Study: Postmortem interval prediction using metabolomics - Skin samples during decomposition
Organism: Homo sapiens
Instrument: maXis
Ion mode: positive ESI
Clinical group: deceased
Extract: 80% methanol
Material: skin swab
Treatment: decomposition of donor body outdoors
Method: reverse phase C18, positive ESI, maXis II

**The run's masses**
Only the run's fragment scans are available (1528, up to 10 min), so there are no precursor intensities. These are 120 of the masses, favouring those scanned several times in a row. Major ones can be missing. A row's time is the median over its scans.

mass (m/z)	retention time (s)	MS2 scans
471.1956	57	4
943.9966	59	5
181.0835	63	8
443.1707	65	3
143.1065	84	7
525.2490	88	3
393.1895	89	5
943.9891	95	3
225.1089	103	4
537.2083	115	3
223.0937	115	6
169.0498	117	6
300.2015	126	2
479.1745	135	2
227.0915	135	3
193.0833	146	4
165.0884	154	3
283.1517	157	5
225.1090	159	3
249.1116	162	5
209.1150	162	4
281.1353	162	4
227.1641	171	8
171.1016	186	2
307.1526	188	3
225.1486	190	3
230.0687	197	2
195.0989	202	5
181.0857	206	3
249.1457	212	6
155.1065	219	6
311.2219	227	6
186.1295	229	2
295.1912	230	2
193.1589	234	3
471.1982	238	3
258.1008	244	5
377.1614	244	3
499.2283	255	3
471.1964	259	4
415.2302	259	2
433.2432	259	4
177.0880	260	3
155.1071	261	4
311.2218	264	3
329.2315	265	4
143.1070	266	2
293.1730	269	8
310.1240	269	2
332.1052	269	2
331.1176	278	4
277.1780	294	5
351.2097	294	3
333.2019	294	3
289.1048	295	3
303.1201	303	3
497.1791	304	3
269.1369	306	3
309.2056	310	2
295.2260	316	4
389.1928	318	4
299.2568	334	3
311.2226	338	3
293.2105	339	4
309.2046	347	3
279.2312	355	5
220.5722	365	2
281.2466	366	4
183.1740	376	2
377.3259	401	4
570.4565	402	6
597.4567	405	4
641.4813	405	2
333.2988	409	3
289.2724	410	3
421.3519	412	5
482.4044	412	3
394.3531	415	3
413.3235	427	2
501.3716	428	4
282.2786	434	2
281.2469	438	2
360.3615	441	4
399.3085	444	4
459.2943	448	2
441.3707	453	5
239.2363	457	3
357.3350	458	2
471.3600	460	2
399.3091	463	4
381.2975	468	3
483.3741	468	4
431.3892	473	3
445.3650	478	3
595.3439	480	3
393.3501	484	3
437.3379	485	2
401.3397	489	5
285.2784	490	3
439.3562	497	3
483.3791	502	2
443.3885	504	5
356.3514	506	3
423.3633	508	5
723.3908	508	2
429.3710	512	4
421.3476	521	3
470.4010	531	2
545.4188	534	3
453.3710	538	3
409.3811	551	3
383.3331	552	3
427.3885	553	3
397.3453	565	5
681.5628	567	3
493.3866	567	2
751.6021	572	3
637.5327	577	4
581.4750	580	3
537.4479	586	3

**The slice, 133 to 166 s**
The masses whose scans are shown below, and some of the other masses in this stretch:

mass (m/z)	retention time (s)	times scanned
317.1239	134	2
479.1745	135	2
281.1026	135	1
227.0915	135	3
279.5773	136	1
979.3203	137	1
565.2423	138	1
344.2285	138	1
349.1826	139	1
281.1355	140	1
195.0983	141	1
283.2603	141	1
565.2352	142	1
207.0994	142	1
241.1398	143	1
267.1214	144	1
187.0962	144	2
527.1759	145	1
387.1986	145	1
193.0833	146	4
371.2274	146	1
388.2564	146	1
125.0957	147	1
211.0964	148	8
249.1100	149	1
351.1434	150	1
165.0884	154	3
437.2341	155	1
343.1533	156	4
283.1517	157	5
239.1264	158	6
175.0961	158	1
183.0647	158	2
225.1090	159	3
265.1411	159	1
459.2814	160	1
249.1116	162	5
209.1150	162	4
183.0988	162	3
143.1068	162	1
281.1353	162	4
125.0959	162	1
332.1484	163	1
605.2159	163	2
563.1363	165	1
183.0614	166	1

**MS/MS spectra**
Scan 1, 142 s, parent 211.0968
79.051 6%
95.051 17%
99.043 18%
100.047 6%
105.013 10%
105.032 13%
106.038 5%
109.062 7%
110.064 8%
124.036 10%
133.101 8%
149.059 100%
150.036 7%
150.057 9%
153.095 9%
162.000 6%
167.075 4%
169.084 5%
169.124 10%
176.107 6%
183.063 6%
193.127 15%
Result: Tentatively 2-(2-Hydroxyethoxy)ethyl benzoate, O=C(OCCOCCO)c1ccccc1 (C11H14O4, [M+H]+). Confidence 0.51. Likely class: Benzene and substituted derivatives. This scan alone may not settle the call.
Possible structures for C11H14O4 [M+H]+ (probability): 2-(2-Hydroxyethoxy)ethyl benzoate, O=C(OCCOCCO)c1ccccc1, p=0.51; none of these, p=0.49
Peak assignments: 99.043 C5H7O2+; 105.032 C7H5O+; 133.101 C10H13+; 149.059 C9H9O2+

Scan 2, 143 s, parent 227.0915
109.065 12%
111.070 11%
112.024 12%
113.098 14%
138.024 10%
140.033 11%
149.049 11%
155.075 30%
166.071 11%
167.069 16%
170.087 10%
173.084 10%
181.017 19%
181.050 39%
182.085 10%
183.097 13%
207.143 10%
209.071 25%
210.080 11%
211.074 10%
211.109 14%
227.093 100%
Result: The ion is C11H15O5+. This scan alone may not settle the call.

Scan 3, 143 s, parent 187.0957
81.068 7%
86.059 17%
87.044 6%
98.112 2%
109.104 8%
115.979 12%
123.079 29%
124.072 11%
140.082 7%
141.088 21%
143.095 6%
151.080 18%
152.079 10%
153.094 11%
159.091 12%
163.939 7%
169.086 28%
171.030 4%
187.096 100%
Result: Likely formula C9H14O4 ([M+H]+, ion C9H15O4+).

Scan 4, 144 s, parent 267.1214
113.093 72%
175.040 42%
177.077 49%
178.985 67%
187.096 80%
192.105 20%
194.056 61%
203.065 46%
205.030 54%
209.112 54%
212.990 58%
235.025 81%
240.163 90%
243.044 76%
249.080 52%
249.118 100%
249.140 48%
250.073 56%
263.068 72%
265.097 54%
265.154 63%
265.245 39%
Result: Best ion formula, uncertain: C14H19O5+. This scan alone may not settle the call.

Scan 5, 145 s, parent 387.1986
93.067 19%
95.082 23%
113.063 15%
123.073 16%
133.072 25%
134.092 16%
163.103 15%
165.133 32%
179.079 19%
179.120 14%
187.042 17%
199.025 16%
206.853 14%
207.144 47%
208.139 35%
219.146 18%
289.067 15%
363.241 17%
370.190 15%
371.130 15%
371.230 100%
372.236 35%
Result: Best ion formula, uncertain: C19H31O8+. This scan alone may not settle the call. Some main peaks are unassigned, so the spectrum may be mixed.

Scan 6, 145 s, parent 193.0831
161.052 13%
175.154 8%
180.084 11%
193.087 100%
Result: Best ion formula, uncertain: C11H13O3+. This scan alone may not settle the call.

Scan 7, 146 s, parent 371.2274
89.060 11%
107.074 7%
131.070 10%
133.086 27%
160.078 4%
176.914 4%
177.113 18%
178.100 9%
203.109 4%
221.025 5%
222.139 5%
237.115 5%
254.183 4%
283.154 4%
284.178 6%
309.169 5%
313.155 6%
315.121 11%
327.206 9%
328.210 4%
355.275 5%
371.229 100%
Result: Best ion formula, uncertain: C16H35O9+.

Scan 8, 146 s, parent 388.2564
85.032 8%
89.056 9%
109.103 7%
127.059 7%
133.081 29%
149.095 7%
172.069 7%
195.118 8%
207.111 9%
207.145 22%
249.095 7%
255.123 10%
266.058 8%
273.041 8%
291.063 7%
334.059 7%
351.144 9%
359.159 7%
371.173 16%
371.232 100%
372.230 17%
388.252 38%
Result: Best ion formula, uncertain: C16H38NO9+. This spectrum alone may not be enough to confirm it. Confidence 0.55.
Peak assignments: 109.103 C8H13+; 149.095 C10H13O+; 195.118 C15H15+; 371.232 C16H35O9+; 388.252 C16H38NO9+ precursor

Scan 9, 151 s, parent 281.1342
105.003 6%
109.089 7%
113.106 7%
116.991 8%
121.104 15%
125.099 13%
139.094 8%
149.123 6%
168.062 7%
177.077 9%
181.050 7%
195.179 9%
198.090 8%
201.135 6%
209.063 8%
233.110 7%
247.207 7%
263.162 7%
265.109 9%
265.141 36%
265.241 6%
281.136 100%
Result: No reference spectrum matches. Formula: undetermined. Low-mass fragments fit 113.106 C6H13N2+.

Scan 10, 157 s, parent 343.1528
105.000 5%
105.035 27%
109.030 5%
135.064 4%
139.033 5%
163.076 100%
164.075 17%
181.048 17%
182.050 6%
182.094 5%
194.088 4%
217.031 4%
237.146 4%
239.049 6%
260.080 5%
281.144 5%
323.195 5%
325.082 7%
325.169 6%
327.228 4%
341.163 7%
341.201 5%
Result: Tentatively Di(propylene glycol) dibenzoate, CC(COCC(C)OC(=O)c1ccccc1)OC(=O)c1ccccc1 (C20H22O5, [M+H]+). Confidence 0.56.
Possible structures for C20H22O5 [M+H]+ (probability): Di(propylene glycol) dibenzoate, CC(COCC(C)OC(=O)c1ccccc1)OC(=O)c1ccccc1, p=0.56; 2-(2-benzoyloxypropoxy)propyl benzoate, CC(COC(=O)c1ccccc1)OCC(C)OC(=O)c1ccccc1, p=0.08; 3-(3-benzoyloxypropoxy)propyl benzoate, O=C(OCCCOCCCOC(=O)c1ccccc1)c1ccccc1, p=0.06; none of these, p=0.30
Peak assignments: 105.035 C7H5O+; 109.030 C6H5O2+; 135.064 C5H11O4+; 163.076 C10H11O2+; 181.048 C9H9O4+

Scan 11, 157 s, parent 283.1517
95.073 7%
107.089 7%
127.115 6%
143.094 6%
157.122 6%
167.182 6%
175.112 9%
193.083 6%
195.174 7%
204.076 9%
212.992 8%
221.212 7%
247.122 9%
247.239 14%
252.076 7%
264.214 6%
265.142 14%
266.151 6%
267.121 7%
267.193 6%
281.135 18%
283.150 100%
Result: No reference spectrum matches. Formula: undetermined. Precursor loses H2O to 265.142.

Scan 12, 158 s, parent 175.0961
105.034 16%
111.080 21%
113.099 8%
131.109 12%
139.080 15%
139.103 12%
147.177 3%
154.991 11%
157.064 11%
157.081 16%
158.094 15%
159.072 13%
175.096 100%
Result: The ion is C8H15O4+. This scan alone may not settle the call.

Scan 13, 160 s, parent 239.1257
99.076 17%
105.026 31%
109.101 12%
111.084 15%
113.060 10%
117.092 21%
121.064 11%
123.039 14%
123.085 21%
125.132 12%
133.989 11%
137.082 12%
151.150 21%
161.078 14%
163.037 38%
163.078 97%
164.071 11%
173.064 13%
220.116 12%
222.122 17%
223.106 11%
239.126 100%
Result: The ion is C13H19O4+. This scan alone may not settle the call. Some main peaks are unassigned, so the spectrum may be mixed.

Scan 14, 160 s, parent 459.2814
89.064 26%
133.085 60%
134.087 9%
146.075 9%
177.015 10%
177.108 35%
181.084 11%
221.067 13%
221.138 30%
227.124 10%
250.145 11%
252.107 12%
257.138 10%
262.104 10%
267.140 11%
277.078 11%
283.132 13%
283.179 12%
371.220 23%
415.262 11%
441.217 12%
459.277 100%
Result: The ion is C20H43O11+. This scan alone may not settle the call.

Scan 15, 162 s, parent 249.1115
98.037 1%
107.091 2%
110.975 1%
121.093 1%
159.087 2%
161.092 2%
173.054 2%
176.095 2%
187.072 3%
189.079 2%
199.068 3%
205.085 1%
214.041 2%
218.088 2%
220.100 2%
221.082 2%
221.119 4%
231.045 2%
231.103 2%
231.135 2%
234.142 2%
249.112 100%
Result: Best ion formula, uncertain: C14H17O4+.

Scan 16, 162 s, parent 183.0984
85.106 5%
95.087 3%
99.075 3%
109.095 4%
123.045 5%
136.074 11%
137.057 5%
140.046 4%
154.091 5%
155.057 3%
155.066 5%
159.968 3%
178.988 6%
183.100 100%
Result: Best ion formula, uncertain: C8H16NaO3+. This ion alone may not settle the call.

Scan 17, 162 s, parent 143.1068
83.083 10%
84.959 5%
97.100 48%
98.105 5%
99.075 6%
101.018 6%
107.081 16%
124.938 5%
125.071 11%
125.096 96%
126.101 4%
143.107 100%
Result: Likely formula C8H14O2 ([M+H]+, ion C8H15O2+). This scan alone may not settle the call. Confidence 0.92.
Possible structures for C8H14O2 [M+H]+ (probability): gamma-Octanolactone, CCCCC1CCC(=O)O1, p=0.09; 3,6-Octanedione, CCC(=O)CCC(=O)CC, p=0.04; 6-methylheptane-2,5-dione, CC(=O)CCC(=O)C(C)C, p=0.03; 3-methylheptane-2,6-dione, CC(=O)CCC(C)C(C)=O, p=0.03; 2,5-Octanedione, CCCC(=O)CCC(C)=O, p=0.03; none of these, p=0.78
Peak assignments: 97.100 C7H13+; 125.096 C8H13O+; 143.107 C8H15O2+ precursor

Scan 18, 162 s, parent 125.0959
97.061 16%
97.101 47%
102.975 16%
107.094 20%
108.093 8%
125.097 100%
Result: Best ion formula, uncertain: C8H13O+. Confidence 0.90.
Possible structures (probability): ethyl 3-hexenoate, CCC=CCC(=O)OCC as [M+H-H2O]+, p=0.25; octa-5,6-dienal, CC=C=CCCCC=O as [M+H]+, p=0.03; none of these, p=0.72
Peak assignments: 97.101 C7H13+; 125.097 C8H13O+ precursor

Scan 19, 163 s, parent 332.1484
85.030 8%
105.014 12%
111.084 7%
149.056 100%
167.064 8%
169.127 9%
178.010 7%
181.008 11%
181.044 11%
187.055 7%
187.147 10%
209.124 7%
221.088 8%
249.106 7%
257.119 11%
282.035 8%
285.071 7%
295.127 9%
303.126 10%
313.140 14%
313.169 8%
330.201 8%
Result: Best ion formula, uncertain: C18H22NO5+. Some main peaks are unassigned, so the spectrum may be mixed.

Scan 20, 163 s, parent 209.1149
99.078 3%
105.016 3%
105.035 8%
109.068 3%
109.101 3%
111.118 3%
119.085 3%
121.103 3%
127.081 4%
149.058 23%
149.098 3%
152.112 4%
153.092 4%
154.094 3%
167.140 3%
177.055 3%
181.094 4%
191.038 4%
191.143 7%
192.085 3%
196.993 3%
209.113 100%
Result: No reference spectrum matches. Formula: undetermined. Low-mass fragments fit 111.118 C8H15+.

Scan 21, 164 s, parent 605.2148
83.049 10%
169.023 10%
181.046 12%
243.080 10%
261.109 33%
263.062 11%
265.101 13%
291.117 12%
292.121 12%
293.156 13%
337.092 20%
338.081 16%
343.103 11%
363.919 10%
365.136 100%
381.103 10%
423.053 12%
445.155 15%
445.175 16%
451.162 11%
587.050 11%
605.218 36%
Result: Tentatively Lyoniresinol 9'-glucoside, COc1cc(C2c3c(cc(OC)c(O)c3OC)CC(CO)C2COC2OC(CO)C(O)C(O)C2O)cc(OC)c1O or a related isomer (C28H38O13, [M+Na]+). This scan alone may not settle the call. Confidence 0.52.
Peak assignments: 83.049 C5H7O+; 181.046 C7H10NaO4+; 263.062 C6H15O11+; 293.156 C20H21O2+; 365.136 C20H22NaO5+; 445.175 C20H29O11+; 605.218 C28H38NaO13+ precursor

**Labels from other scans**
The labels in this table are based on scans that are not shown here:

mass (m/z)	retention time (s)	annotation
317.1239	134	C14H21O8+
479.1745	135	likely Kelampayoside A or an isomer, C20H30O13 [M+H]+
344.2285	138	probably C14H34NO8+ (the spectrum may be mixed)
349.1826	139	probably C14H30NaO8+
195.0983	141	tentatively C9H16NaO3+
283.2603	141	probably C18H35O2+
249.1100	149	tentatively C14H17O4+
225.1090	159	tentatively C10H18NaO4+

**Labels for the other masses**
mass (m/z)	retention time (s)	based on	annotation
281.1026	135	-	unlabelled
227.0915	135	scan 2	probably C11H15O5+
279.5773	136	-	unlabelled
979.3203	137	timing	probably [2M+Na]+ of the molecule that gives 479.1745 (likely Kelampayoside A or an isomer)
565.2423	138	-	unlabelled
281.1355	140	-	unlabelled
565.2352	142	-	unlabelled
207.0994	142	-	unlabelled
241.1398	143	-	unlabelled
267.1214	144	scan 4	tentatively C14H19O5+
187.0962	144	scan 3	probably C9H14O4 [M+H]+
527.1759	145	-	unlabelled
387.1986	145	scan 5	tentatively C19H31O8+ (the spectrum may be mixed)
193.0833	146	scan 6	tentatively C11H13O3+
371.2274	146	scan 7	tentatively C16H35O9+
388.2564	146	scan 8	tentatively C16H38NO9+
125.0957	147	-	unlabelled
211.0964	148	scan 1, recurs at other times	tentatively 2-(2-Hydroxyethoxy)ethyl benzoate, C11H14O4 [M+H]+, usually a lab contaminant (perhaps background, or a peak's tail)
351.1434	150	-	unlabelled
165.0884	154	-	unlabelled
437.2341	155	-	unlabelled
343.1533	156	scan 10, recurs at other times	tentatively Di(propylene glycol) dibenzoate, C20H22O5 [M+H]+, usually a lab contaminant (perhaps background, or a peak's tail)
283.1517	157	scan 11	unlabelled
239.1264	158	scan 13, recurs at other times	probably C13H19O4+ (the spectrum may be mixed) (perhaps background, or a peak's tail)
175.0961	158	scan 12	probably C8H15O4+
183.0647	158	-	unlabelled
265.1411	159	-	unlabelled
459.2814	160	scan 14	probably C20H43O11+
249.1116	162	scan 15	tentatively C14H17O4+
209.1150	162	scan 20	unlabelled
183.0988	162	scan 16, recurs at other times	tentatively C8H16NaO3+ (perhaps background, or a peak's tail)
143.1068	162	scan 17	probably C8H14O2 [M+H]+
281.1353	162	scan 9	unlabelled
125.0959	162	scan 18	tentatively C8H13O+
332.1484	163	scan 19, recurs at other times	tentatively C18H22NO5+ (the spectrum may be mixed) (perhaps background, or a peak's tail)
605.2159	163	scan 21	tentatively Lyoniresinol 9'-glucoside or an isomer, C28H38O13 [M+Na]+
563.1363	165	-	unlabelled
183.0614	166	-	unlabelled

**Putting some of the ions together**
- At 135 s, 2 masses probably come from one molecule, likely Kelampayoside A or an isomer (C20H30O13): 479.1745 [M+H]+ and 979.3203 [2M+Na]+.